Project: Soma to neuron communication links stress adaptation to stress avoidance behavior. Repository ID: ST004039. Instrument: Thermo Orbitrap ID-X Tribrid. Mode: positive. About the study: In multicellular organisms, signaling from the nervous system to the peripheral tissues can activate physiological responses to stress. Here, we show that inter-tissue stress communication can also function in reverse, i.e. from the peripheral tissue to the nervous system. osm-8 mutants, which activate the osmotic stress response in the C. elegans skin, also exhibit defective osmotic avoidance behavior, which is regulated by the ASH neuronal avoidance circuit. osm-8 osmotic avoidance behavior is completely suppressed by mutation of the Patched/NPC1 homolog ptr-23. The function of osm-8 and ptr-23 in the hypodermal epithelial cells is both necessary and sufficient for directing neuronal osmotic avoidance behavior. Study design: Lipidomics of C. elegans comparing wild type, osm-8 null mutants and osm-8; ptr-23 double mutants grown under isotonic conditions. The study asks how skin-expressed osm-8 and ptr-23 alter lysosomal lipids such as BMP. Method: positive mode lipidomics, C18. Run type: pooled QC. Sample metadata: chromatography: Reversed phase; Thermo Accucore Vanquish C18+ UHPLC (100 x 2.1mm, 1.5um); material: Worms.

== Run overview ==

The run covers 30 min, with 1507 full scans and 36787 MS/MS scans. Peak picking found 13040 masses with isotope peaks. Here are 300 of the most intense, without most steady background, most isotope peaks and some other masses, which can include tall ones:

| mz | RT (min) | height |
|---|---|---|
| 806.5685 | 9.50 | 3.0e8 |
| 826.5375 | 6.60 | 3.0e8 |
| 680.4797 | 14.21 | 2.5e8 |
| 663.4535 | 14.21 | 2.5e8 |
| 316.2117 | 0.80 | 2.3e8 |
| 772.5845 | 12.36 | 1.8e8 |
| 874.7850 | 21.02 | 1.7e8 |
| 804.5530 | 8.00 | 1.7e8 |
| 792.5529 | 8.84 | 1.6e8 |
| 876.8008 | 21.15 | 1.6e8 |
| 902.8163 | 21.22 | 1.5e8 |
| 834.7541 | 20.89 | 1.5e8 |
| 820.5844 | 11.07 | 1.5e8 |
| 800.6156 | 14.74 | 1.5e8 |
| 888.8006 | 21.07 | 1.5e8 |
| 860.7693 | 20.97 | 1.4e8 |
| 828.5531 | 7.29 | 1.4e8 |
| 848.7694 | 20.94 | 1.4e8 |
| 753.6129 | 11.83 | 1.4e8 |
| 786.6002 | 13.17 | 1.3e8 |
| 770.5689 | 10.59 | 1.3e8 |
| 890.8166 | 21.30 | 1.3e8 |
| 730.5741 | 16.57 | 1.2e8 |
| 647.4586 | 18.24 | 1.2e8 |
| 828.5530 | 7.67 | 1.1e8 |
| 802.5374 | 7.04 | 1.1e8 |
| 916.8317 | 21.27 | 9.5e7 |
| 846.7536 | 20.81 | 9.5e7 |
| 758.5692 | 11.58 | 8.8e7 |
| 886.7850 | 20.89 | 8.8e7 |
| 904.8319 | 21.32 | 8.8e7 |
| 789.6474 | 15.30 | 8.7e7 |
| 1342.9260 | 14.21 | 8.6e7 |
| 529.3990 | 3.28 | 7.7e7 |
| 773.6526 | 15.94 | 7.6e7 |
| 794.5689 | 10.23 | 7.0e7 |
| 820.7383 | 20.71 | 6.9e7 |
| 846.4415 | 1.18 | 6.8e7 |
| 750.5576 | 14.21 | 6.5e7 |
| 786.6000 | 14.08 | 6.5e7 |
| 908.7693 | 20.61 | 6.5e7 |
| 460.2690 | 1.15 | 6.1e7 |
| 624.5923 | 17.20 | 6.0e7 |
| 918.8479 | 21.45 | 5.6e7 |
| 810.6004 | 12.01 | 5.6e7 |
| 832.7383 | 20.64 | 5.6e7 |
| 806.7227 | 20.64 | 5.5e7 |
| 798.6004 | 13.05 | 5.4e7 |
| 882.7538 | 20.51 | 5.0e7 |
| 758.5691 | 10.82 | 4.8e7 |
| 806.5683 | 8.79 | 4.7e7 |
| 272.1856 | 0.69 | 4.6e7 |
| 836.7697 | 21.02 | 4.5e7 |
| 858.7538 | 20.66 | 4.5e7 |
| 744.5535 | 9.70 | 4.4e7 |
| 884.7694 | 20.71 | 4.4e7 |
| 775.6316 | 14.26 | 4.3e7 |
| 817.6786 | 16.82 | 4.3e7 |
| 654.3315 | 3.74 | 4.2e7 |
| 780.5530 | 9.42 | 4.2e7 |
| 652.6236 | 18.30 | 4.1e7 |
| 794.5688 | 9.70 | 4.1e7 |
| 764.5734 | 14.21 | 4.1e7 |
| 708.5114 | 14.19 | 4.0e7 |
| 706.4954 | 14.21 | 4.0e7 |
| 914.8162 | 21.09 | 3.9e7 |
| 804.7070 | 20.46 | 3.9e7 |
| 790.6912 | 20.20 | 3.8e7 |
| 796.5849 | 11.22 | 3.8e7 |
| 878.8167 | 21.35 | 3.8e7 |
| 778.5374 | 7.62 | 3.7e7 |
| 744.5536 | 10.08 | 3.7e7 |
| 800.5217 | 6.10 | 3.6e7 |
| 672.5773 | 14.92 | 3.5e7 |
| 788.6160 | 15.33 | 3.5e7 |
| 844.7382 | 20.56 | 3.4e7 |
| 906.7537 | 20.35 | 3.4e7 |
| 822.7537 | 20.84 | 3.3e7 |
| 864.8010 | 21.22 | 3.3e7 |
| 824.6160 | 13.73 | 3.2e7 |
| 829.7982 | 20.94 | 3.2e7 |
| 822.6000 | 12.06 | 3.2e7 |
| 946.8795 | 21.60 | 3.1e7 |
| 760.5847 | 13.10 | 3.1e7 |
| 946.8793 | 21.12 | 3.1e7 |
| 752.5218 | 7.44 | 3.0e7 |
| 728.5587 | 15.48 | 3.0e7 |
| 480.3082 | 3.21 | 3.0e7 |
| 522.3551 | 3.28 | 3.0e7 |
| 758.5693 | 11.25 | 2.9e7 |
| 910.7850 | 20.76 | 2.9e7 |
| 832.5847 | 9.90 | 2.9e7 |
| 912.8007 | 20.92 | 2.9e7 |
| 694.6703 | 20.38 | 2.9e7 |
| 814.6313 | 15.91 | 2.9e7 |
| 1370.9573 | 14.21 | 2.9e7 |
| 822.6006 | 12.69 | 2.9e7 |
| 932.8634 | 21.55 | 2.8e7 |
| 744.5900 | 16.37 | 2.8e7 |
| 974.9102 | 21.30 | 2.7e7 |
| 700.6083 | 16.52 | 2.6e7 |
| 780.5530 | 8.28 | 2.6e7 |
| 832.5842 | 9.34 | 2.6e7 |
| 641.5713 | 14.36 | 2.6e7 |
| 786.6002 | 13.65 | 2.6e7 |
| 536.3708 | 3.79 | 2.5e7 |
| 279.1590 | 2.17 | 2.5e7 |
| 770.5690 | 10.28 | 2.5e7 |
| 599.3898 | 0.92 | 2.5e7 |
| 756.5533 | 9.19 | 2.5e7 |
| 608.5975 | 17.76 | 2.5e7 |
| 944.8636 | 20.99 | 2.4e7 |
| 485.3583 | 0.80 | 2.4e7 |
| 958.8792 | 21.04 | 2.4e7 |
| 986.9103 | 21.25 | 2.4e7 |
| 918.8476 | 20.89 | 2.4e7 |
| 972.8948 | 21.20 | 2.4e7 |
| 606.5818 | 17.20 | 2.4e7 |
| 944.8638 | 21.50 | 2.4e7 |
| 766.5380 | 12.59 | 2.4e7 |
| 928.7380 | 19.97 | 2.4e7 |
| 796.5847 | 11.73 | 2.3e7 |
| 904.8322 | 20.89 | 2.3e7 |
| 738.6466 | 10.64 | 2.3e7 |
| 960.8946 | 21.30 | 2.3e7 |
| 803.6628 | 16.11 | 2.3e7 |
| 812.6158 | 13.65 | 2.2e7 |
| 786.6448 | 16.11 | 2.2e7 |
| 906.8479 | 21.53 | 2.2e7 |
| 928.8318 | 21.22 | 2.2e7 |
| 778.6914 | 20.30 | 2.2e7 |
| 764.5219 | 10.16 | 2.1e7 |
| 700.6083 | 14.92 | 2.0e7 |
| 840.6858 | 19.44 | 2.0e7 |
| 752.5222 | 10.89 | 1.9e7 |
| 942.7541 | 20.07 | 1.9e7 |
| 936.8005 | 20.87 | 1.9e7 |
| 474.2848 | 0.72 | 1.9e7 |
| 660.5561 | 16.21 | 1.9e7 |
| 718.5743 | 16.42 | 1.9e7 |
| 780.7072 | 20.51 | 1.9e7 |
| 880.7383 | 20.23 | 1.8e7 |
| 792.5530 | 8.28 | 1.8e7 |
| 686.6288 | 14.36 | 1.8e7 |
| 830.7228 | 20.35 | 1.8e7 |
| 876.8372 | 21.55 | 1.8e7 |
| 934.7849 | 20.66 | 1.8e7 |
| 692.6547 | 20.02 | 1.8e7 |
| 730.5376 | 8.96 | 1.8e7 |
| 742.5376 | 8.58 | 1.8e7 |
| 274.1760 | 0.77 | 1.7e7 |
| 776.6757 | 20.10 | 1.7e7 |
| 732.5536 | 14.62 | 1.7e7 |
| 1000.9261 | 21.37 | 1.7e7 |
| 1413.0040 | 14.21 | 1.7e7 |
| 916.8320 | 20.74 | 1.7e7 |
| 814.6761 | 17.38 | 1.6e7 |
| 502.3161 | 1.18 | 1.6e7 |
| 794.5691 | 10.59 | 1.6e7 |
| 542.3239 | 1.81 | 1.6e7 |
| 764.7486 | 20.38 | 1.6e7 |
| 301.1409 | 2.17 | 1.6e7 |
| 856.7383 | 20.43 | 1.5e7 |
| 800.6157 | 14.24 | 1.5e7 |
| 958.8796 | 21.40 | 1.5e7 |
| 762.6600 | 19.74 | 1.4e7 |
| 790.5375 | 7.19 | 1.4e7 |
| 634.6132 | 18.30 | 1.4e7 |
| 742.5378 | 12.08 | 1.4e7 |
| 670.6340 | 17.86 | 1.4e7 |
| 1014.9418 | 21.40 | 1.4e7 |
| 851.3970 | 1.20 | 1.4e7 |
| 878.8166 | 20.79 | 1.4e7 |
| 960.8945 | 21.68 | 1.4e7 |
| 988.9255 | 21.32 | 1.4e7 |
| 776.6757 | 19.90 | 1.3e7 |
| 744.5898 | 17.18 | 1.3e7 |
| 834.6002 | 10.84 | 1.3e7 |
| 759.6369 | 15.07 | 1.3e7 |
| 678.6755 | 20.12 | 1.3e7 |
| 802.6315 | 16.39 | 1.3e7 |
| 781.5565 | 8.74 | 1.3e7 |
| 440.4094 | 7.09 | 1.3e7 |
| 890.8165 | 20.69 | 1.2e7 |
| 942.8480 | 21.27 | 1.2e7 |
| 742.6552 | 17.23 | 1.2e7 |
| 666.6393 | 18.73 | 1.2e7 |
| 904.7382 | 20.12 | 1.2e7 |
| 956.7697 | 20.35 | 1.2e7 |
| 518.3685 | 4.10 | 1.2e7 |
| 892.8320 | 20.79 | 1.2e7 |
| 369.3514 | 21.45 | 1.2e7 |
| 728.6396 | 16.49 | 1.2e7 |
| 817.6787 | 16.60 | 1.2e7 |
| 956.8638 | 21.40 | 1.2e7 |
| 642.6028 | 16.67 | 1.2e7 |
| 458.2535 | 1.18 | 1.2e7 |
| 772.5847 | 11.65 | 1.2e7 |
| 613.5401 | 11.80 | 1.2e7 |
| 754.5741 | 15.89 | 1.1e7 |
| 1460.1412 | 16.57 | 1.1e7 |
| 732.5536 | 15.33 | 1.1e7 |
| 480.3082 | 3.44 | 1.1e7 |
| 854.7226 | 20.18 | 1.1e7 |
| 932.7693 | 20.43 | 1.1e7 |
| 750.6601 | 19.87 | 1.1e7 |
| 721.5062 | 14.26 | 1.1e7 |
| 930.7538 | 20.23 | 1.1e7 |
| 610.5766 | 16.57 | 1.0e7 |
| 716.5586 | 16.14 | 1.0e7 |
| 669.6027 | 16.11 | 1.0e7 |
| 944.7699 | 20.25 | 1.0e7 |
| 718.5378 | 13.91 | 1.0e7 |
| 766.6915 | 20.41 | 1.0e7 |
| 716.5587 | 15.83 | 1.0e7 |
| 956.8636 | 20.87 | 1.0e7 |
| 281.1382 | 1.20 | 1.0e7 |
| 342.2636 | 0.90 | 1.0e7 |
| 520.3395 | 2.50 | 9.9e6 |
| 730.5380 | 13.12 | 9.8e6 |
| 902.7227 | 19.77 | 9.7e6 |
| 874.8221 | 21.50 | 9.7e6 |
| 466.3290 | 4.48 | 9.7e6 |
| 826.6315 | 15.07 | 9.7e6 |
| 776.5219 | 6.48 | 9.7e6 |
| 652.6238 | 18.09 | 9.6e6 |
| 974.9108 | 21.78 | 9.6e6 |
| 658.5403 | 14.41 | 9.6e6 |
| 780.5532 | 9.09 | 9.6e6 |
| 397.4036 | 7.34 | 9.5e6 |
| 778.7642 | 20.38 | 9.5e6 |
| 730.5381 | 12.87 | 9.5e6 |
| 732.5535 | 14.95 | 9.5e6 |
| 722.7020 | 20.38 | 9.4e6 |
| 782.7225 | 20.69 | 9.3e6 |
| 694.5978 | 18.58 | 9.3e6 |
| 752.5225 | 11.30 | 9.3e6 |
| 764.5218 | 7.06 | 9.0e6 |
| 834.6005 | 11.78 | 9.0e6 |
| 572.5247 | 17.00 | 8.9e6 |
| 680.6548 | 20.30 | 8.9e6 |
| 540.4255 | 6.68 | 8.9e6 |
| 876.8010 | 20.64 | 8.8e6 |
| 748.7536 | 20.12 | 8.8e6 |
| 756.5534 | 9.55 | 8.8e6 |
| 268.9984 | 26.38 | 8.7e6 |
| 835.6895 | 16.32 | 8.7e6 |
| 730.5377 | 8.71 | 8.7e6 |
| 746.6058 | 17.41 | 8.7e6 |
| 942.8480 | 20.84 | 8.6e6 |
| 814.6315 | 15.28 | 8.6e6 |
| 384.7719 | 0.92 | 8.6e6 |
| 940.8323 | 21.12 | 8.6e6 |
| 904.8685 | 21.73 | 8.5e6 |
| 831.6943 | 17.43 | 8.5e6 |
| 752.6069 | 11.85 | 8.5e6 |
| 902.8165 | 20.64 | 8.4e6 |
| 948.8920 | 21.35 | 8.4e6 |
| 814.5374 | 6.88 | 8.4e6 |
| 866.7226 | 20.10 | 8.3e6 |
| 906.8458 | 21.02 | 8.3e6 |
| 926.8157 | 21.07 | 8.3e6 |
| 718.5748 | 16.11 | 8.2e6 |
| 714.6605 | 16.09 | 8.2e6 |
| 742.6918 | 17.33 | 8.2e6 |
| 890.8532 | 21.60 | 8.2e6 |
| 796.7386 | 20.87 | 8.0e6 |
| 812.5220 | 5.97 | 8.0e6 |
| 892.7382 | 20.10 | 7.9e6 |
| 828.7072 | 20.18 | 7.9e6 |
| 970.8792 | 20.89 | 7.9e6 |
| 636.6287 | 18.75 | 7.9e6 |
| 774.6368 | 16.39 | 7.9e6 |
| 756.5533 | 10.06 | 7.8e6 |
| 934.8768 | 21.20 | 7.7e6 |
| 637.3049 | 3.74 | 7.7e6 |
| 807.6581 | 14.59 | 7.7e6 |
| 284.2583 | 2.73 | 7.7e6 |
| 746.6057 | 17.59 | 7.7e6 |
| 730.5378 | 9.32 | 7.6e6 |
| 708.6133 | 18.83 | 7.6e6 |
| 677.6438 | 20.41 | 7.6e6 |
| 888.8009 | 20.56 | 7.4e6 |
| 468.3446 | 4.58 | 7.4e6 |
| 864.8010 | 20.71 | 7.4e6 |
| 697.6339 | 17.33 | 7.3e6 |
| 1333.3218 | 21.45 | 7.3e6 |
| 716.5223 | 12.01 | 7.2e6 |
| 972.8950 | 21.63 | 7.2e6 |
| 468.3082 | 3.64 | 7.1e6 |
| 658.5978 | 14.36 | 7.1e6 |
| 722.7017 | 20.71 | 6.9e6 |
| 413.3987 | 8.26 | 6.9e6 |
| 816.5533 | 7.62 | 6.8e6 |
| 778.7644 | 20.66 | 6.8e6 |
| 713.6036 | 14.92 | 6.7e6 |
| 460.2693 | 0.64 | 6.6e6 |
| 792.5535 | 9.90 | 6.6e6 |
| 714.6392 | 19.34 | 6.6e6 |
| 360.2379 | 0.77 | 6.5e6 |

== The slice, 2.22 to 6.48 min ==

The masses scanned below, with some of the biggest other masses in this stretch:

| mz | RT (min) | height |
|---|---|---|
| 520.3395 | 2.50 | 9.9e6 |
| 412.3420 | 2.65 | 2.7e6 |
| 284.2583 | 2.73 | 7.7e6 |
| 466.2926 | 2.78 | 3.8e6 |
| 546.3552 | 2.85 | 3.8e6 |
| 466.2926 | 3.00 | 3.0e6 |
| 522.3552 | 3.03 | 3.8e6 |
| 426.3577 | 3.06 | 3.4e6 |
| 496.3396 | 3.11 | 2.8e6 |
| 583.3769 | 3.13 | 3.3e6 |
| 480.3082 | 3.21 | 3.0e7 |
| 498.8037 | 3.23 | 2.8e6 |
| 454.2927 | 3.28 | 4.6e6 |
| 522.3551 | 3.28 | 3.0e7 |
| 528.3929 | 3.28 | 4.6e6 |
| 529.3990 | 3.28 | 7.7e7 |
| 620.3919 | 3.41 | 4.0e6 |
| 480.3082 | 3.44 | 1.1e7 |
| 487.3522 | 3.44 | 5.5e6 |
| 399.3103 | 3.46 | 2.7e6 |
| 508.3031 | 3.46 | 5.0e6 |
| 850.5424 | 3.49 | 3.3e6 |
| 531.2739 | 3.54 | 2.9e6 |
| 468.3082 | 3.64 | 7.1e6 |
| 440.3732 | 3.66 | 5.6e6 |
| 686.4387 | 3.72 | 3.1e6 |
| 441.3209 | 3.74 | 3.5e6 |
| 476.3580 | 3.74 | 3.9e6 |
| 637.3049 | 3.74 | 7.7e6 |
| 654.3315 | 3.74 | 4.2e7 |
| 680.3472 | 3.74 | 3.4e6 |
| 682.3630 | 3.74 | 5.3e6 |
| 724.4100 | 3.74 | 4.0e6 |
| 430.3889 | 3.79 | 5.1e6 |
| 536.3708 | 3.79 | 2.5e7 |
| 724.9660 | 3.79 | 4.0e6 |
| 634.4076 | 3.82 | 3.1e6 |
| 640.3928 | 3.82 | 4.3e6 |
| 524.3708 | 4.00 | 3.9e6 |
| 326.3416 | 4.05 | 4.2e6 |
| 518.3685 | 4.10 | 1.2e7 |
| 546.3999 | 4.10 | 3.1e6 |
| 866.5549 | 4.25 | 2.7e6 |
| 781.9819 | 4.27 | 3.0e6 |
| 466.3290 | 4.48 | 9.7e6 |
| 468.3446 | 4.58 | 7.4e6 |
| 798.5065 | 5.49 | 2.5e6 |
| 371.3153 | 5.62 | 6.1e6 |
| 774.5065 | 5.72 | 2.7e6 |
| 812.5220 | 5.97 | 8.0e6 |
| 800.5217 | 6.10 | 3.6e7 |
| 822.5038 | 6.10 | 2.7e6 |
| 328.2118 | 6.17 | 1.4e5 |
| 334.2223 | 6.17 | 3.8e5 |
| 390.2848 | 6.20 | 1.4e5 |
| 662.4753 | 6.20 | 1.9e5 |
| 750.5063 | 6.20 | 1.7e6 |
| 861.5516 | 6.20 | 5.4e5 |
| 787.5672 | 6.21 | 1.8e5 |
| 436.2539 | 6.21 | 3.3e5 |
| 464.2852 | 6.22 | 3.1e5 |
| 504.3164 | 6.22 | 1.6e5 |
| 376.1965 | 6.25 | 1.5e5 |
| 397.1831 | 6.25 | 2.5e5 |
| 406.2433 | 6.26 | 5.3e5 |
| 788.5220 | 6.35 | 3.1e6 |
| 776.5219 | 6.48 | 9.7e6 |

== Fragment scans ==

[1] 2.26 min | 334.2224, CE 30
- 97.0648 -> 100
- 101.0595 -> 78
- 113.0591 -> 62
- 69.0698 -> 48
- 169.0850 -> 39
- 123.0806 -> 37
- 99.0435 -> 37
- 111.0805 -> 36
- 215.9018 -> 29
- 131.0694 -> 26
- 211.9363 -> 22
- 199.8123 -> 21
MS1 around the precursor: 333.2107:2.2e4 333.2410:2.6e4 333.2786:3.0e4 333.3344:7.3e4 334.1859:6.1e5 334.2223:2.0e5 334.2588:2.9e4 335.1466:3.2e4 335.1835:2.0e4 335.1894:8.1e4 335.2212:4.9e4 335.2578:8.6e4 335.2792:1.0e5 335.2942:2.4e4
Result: C16H32NO6+; most likely C16H28O6 as [M+NH4]+. No structure assigned. Estimated probability 0.73. The spectrum may be mixed.
Peaks:
m/z 69.0698 C5H9+
m/z 97.0648 C6H9O+
m/z 99.0435 C5H7O2+
m/z 101.0595 C5H9O2+
m/z 111.0805 C7H11O+
m/z 113.0591 C6H9O2+
m/z 123.0806 C8H11O+
m/z 131.0694 C6H11O3+
m/z 169.0850 C9H13O3+

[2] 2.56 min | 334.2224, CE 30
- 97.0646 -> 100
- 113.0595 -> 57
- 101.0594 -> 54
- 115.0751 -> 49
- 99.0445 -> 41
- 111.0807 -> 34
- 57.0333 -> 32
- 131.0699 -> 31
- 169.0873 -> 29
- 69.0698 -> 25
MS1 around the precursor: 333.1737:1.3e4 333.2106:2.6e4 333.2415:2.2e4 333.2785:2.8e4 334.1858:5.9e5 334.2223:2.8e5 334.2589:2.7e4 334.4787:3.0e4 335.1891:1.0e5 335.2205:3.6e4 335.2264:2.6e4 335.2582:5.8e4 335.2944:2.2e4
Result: Composition C16H32NO6+; not identified further. Estimated probability 0.96.
Peaks:
m/z 57.0333 C3H5O+
m/z 69.0698 C5H9+
m/z 97.0646 C6H9O+
m/z 99.0445 C5H7O2+
m/z 101.0594 C5H9O2+
m/z 111.0807 C7H11O+
m/z 113.0595 C6H9O2+
m/z 115.0751 C6H11O2+
m/z 131.0699 C6H11O3+
m/z 169.0873 C12H11N+•

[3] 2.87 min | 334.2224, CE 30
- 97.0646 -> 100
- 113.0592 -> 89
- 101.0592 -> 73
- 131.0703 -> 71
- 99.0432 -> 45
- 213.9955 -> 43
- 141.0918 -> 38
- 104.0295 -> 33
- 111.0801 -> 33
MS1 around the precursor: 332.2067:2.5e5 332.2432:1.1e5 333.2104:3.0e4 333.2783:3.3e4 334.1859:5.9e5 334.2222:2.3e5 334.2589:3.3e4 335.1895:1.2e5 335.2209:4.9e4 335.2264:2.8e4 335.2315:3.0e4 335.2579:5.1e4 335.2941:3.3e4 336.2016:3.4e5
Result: Composition C16H32NO6+; not identified further. Estimated probability 0.95.
Peaks:
m/z 97.0646 C6H9O+
m/z 99.0432 C5H7O2+
m/z 101.0592 C5H9O2+
m/z 111.0801 C7H11O+
m/z 113.0592 C6H9O2+
m/z 131.0703 C6H11O3+

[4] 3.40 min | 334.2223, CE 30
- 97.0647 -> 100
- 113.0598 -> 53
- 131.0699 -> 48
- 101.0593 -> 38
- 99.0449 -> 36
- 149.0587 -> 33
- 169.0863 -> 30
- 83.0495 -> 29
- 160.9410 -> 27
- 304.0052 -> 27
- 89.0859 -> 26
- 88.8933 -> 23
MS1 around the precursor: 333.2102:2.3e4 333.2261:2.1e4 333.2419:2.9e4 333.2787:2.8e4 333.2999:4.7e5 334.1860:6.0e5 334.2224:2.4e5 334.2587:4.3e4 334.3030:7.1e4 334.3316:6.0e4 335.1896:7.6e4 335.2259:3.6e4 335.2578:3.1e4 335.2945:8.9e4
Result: Tentative composition C16H32NO6+. Estimated probability 0.73. The spectrum may be mixed.
Peaks:
m/z 83.0495 C5H7O+
m/z 97.0647 C6H9O+
m/z 101.0593 C5H9O2+
m/z 113.0598 C6H9O2+
m/z 131.0699 C6H11O3+
m/z 149.0587 C9H9O2+
m/z 169.0863 C9H13O3+

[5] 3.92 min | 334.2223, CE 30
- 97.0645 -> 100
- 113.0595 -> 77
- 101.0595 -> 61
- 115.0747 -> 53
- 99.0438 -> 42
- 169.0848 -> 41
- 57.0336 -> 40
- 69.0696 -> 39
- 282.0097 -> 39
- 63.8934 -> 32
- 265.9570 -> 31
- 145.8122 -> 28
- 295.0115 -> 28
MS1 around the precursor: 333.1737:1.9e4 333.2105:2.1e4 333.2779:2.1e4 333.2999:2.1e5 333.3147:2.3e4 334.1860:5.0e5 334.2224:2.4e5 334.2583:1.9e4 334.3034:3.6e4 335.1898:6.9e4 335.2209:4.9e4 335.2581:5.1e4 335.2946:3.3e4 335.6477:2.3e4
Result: Tentative composition C16H32NO6+. Estimated probability 0.75. The spectrum may be mixed.
Peaks:
m/z 57.0336 C3H5O+
m/z 69.0696 C5H9+
m/z 97.0645 C6H9O+
m/z 99.0438 C5H7O2+
m/z 101.0595 C5H9O2+
m/z 113.0595 C6H9O2+
m/z 115.0747 C6H11O2+
m/z 169.0848 C9H13O3+

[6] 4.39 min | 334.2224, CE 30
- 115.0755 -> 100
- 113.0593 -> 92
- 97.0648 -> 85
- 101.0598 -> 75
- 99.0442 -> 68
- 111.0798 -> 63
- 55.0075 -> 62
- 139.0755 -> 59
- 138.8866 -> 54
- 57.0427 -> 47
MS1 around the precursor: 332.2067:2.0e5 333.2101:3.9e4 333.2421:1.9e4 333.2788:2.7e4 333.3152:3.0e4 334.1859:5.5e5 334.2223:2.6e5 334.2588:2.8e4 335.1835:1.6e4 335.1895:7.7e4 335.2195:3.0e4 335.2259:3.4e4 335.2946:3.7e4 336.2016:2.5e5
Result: Tentative composition C16H32NO6+. Estimated probability 0.77. The spectrum may be mixed.
Peaks:
m/z 97.0648 C6H9O+
m/z 99.0442 C5H7O2+
m/z 101.0598 C5H9O2+
m/z 111.0798 C7H11O+
m/z 113.0593 C6H9O2+
m/z 115.0755 C6H11O2+
m/z 139.0755 C8H11O2+
Chance of each structure for C16H28O6 [M+NH4]+:
CCCCOC1C(C2COC(C)(C)O2)OC2OC(C)(C)OC21, p=0.25
not listed, p=0.75

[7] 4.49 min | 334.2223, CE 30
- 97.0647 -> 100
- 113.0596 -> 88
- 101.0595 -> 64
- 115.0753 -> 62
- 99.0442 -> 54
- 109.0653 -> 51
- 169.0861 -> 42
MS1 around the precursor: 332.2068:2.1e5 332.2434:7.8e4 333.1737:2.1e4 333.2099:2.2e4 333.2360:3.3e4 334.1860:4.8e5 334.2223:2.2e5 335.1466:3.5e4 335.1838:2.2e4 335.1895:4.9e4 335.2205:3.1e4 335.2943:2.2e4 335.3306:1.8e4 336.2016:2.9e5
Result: C16H32NO6+; most likely C16H28O6 as [M+NH4]+. No structure assigned. Estimated probability 0.74. The spectrum may be mixed.
Peaks:
m/z 97.0647 C6H9O+
m/z 99.0442 C5H7O2+
m/z 101.0595 C5H9O2+
m/z 109.0653 C7H9O+
m/z 113.0596 C6H9O2+
m/z 115.0753 C6H11O2+
m/z 169.0861 C9H13O3+

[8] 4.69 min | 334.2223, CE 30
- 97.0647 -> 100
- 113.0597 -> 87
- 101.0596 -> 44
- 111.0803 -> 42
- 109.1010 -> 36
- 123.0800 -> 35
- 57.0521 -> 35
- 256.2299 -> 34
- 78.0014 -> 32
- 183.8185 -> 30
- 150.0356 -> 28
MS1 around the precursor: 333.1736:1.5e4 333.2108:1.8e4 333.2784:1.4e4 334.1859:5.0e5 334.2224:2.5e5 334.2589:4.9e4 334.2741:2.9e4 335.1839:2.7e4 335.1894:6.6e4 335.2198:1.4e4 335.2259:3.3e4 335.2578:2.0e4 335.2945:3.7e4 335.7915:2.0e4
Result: Tentative composition C16H32NO6+. Estimated probability 0.78. The spectrum may be mixed.
Peaks:
m/z 97.0647 C6H9O+
m/z 101.0596 C5H9O2+
m/z 109.1010 C8H13+
m/z 111.0803 C7H11O+
m/z 113.0597 C6H9O2+
m/z 123.0800 C8H11O+
Chance of each structure for C16H28O6 [M+NH4]+:
CCCCOC1C(C2COC(C)(C)O2)OC2OC(C)(C)OC21, p=0.43
not listed, p=0.57

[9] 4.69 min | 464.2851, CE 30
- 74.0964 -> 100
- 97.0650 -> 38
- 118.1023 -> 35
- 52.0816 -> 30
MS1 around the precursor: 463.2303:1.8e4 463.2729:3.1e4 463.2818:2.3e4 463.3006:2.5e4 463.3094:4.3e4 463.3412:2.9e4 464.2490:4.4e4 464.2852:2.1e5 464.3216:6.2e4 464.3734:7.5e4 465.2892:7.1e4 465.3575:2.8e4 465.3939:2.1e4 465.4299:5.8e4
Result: Tentative composition C22H42NO9+. This ion alone may not settle the call. Estimated probability 0.65.
Peaks:
m/z 74.0964 C4H12N+
m/z 97.0650 C6H9O+

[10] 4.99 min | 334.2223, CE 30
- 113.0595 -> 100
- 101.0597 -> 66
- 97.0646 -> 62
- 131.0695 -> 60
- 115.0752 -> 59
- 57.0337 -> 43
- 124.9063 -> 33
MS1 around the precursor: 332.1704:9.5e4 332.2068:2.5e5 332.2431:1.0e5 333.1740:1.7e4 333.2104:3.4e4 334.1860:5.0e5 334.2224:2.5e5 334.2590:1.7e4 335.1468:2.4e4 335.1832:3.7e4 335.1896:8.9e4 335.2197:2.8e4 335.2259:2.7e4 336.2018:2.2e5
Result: Composition C16H32NO6+; not identified further. Estimated probability 0.95.
Peaks:
m/z 57.0337 C3H5O+
m/z 97.0646 C6H9O+
m/z 101.0597 C5H9O2+
m/z 113.0595 C6H9O2+
m/z 115.0752 C6H11O2+
m/z 131.0695 C6H11O3+

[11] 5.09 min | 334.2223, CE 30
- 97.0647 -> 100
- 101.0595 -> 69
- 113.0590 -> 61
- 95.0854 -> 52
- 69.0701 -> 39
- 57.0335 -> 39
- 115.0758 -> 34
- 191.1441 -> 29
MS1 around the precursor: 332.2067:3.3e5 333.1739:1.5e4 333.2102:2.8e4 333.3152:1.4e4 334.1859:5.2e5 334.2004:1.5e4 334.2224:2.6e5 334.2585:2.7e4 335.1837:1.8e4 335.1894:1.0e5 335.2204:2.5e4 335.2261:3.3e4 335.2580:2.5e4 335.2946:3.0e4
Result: Composition C16H32NO6+; not identified further. Estimated probability 0.92.
Peaks:
m/z 57.0335 C3H5O+
m/z 69.0701 C5H9+
m/z 95.0854 C7H11+
m/z 97.0647 C6H9O+
m/z 101.0595 C5H9O2+
m/z 113.0590 C6H9O2+
m/z 115.0758 C6H11O2+

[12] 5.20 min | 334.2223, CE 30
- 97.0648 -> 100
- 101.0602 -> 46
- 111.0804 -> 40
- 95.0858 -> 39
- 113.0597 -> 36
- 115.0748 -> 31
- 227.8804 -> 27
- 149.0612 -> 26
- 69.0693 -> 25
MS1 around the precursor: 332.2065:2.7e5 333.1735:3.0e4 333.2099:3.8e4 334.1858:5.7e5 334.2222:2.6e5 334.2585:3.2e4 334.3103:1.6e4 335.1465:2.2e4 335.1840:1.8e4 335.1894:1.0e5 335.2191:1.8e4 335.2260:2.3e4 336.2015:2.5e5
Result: Composition C16H32NO6+; not identified further. Estimated probability 0.92.
Peaks:
m/z 69.0693 C5H9+
m/z 95.0858 C7H11+
m/z 97.0648 C6H9O+
m/z 101.0602 C5H9O2+
m/z 111.0804 C7H11O+
m/z 113.0597 C6H9O2+
m/z 115.0748 C6H11O2+

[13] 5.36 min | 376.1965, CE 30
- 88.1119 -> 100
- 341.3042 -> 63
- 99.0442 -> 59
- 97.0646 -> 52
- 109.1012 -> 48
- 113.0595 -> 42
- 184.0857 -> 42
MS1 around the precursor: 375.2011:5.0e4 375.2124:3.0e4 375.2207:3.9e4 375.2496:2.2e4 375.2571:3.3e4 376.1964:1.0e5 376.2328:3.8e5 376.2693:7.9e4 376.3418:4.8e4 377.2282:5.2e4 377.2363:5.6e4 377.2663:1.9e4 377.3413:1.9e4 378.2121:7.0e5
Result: Tentative composition C17H30NO8+. Estimated probability 0.57. The spectrum may be mixed.
Peaks:
m/z 88.1119 C5H14N+
m/z 97.0646 C6H9O+
m/z 99.0442 C5H7O2+
m/z 109.1012 C8H13+
m/z 113.0595 C6H9O2+

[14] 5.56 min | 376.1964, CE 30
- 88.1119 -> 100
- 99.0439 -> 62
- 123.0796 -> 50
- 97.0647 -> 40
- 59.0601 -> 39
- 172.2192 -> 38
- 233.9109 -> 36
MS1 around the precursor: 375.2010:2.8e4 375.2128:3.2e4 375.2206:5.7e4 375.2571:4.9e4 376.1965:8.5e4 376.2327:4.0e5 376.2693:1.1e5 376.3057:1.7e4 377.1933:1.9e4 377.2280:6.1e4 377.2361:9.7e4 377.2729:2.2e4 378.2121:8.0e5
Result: Tentative composition C17H30NO8+. This spectrum alone may not be enough to confirm it. Estimated probability 0.55. The spectrum may be mixed.
Peaks:
m/z 97.0647 C6H9O+
m/z 99.0439 C5H7O2+
m/z 123.0796 C8H11O+

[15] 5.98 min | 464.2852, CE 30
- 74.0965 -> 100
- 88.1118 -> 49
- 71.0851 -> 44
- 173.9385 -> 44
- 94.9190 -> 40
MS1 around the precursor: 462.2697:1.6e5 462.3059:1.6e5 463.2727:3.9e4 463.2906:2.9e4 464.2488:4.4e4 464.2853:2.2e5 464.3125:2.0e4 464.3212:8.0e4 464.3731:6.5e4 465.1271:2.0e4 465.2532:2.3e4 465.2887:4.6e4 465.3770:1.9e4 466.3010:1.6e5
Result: Tentative composition C22H42NO9+. This ion alone may not settle the call. Estimated probability 0.88.
Peaks:
m/z 71.0851 C5H11+
m/z 74.0965 C4H12N+
m/z 88.1118 C5H14N+

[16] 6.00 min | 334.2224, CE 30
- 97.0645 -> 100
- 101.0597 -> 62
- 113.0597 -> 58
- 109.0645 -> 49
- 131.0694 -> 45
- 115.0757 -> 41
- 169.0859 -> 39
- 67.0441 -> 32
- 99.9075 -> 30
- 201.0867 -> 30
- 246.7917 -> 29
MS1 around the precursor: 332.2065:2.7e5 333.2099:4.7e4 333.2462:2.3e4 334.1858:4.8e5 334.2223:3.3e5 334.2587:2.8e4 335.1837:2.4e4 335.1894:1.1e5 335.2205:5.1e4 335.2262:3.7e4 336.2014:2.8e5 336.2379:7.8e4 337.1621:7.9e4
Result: C16H32NO6+; most likely C16H28O6 as [M+NH4]+. No structure assigned. Estimated probability 0.73. The spectrum may be mixed.
Peaks:
m/z 97.0645 C6H9O+
m/z 101.0597 C5H9O2+
m/z 109.0645 C7H9O+
m/z 113.0597 C6H9O2+
m/z 115.0757 C6H11O2+
m/z 131.0694 C6H11O3+
m/z 169.0859 C9H13O3+

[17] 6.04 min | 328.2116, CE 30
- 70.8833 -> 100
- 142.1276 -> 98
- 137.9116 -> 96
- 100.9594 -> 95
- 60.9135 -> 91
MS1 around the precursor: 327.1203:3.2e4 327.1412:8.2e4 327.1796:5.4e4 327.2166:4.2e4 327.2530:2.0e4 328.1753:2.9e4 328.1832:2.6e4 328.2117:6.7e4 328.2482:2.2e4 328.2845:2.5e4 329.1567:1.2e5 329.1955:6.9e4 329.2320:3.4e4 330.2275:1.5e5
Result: Tentative composition C17H30NO5+. This ion alone may not settle the call. Much of the strong signal is not assigned to this ion. The spectrum may be mixed.

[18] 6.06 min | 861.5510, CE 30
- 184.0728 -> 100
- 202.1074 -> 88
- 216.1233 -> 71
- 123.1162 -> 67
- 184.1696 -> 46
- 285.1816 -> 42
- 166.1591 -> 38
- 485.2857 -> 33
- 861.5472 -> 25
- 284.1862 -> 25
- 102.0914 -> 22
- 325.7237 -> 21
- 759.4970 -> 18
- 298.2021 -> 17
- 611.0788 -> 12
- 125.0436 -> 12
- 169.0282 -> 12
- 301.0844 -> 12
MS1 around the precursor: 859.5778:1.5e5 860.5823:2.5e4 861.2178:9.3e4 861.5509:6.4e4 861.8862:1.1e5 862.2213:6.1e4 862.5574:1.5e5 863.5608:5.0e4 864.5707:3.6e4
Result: Fragments with one fitting formula: 166.1591 C11H20N+, 123.1162 C9H15+, 102.0914 C5H12NO+. The spectrum may be mixed.

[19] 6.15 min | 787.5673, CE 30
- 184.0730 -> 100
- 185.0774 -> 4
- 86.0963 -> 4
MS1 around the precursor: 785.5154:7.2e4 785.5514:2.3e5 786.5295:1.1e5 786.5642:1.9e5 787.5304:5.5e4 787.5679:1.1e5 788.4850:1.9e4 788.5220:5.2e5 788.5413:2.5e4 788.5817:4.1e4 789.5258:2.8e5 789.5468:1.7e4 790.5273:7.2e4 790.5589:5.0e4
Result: Tentative composition C43H81NO9P+.

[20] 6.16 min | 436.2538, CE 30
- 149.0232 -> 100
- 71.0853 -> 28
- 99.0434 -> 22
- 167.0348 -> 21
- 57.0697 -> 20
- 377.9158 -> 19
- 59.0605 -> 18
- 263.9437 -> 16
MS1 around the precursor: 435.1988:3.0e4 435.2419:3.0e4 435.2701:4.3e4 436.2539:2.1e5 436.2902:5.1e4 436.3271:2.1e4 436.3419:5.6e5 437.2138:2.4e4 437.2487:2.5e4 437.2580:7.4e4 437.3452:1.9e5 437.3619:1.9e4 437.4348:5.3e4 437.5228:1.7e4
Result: Fragments with one fitting formula: 99.0434 C5H7O2+, 71.0853 C5H11+, 59.0605 C2H7N2+, 57.0697 C4H9+. The spectrum may be mixed.

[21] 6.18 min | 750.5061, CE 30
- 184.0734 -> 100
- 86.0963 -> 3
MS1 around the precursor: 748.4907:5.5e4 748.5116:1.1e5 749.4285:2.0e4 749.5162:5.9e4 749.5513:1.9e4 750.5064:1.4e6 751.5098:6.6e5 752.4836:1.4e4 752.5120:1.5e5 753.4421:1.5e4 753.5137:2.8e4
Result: C42H73NO8P+; most likely C42H72NO8P as [M+H]+. No structure assigned. Estimated probability 0.94. Class: Glycerophospholipids.
Peaks:
m/z 184.0734 C5H15NO4P+

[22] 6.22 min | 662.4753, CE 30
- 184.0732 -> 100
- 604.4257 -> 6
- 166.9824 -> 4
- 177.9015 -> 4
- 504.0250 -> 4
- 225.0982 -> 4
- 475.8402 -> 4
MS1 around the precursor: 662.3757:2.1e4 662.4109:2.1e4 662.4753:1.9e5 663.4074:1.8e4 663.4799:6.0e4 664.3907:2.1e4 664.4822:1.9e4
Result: PC 27:1, C35H68NO8P, [M+H]+; phosphatidylcholine by its class-specific fragments.
Peaks:
m/z 184.0732 C5H15NO4P+

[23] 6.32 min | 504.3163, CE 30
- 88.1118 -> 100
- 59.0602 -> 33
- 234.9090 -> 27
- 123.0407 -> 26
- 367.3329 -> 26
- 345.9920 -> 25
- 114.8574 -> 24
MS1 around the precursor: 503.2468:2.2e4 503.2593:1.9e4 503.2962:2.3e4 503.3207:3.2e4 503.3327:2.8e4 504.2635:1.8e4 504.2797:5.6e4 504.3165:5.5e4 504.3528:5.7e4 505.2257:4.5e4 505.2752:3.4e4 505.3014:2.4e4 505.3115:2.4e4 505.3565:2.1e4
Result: Fragments with one fitting formula: 88.1118 C5H14N+, 59.0602 C2H7N2+. The spectrum may be mixed.

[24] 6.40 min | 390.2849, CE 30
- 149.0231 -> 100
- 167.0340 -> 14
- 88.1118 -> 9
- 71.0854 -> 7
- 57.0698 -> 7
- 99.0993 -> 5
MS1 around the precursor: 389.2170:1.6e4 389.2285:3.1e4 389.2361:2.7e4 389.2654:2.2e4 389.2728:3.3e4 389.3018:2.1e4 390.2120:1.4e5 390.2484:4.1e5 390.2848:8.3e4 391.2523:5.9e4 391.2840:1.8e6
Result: Tentative composition C20H40NO6+. This ion alone may not settle the call. Estimated probability 0.82. The spectrum may be mixed.
Peaks:
m/z 57.0698 C4H9+
m/z 71.0854 C5H11+
m/z 88.1118 C5H14N+
m/z 149.0231 C8H5O3+
m/z 167.0340 C8H7O4+

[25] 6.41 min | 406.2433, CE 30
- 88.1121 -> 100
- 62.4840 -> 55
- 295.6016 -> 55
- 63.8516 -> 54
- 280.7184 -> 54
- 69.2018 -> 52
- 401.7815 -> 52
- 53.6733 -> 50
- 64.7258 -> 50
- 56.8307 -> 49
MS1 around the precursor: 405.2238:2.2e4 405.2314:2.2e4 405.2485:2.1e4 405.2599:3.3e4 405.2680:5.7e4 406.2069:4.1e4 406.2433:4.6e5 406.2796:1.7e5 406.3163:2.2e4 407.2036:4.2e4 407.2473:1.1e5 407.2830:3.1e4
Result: Tentative composition C19H36NO8+. This scan alone may not settle the call. Much of the strong signal is not assigned to this ion.

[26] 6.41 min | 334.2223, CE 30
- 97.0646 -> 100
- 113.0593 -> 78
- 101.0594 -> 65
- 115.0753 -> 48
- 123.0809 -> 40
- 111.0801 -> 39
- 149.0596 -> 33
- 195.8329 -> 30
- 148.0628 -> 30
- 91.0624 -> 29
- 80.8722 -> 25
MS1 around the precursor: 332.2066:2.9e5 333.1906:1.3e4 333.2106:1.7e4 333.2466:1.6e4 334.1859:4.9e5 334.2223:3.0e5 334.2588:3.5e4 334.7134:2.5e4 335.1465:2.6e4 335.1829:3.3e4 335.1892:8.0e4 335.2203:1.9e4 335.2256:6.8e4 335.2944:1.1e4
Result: Composition C16H32NO6+; not identified further. Estimated probability 0.96.
Peaks:
m/z 97.0646 C6H9O+
m/z 101.0594 C5H9O2+
m/z 111.0801 C7H11O+
m/z 113.0593 C6H9O2+
m/z 115.0753 C6H11O2+
m/z 123.0809 C8H11O+
m/z 149.0596 C9H9O2+

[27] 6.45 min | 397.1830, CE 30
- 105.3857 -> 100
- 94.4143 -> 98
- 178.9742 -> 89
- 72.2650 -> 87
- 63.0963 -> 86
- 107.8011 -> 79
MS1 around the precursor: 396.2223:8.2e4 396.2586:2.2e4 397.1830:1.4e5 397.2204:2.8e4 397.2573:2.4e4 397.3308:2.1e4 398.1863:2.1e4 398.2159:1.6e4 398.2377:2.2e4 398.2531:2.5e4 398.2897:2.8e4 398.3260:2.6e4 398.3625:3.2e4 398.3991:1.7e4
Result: Tentative composition C18H30NaO8+. This scan alone may not settle the call. Much of the strong signal is not assigned to this ion.

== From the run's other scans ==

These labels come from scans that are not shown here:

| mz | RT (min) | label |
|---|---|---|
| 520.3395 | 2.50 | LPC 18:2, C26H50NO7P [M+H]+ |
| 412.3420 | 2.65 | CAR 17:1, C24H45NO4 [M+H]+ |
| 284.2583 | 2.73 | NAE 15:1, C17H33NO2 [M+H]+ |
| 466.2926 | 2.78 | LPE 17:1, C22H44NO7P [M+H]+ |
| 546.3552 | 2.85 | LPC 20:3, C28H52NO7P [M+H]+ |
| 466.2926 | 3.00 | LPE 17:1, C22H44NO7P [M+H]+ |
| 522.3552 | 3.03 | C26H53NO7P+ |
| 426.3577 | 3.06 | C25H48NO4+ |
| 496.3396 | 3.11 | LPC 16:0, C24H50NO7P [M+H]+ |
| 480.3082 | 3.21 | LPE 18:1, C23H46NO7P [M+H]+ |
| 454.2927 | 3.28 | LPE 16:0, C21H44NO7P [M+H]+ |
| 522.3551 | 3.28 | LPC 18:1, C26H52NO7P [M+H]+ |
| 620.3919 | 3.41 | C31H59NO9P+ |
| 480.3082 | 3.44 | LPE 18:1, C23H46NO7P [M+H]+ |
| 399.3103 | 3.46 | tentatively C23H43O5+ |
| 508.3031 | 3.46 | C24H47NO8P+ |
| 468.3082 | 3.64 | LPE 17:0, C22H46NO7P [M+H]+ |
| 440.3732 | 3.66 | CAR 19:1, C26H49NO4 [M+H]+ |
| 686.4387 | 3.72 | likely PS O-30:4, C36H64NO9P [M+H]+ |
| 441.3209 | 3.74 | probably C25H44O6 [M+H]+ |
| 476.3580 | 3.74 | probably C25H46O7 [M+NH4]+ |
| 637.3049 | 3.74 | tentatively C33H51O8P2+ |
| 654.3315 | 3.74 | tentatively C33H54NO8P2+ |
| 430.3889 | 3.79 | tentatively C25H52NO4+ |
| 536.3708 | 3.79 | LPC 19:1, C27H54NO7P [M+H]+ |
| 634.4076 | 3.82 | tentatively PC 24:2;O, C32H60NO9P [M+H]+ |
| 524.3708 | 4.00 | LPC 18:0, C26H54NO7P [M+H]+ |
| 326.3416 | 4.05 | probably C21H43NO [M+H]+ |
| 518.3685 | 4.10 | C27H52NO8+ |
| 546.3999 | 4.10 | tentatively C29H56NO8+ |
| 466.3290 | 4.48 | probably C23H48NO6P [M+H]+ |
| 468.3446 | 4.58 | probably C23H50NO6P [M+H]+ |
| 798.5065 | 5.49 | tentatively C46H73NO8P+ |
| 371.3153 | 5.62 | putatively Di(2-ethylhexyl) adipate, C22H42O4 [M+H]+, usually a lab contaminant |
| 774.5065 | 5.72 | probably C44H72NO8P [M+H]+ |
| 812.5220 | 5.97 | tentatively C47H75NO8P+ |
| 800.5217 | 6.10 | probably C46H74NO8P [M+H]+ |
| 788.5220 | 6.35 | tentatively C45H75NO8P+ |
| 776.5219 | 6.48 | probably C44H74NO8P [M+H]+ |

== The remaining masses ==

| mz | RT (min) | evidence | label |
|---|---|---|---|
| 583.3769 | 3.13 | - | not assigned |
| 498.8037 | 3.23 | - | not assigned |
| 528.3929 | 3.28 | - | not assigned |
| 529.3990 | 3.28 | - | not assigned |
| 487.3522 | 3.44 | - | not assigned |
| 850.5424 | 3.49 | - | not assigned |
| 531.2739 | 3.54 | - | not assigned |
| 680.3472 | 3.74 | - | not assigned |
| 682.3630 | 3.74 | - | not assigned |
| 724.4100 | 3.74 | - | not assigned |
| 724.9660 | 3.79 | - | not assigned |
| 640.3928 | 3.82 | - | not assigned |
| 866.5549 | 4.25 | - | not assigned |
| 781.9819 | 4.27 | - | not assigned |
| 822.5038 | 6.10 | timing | probably [M+Na]+ of the molecule that gives 800.5217 (C46H74NO8P) |
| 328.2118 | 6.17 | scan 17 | tentatively C17H30NO5+ (the spectrum may be mixed) |
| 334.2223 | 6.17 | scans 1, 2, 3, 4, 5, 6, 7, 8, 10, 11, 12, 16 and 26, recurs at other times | probably C16H28O6 [M+NH4]+ (the spectrum may be mixed) (perhaps background, or a peak's tail) |
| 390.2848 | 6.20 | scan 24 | tentatively C20H40NO6+ (the spectrum may be mixed) |
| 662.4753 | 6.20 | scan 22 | PC 27:1, C35H68NO8P [M+H]+ |
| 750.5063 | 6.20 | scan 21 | probably C42H72NO8P [M+H]+ |
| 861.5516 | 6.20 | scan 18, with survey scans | probably an isotope peak of 861.2173 |
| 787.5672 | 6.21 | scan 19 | perhaps an isotope peak of C43H81NO9P+ |
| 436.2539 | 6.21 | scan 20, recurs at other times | not assigned (perhaps background, or a peak's tail) |
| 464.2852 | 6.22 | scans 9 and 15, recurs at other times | tentatively C22H42NO9+ (perhaps background, or a peak's tail) |
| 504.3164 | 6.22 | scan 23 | not assigned |
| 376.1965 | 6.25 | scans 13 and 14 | tentatively C17H30NO8+ (the spectrum may be mixed) |
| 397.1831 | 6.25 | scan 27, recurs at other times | tentatively C18H30NaO8+ (the spectrum may be mixed) (perhaps background, or a peak's tail) |
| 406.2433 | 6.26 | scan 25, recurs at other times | tentatively C19H36NO8+ (the spectrum may be mixed) (perhaps background, or a peak's tail) |

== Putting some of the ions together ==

- At 6.10 min, 2 masses probably come from one molecule, C46H74NO8P: 800.5217 [M+H]+ and 822.5038 [M+Na]+.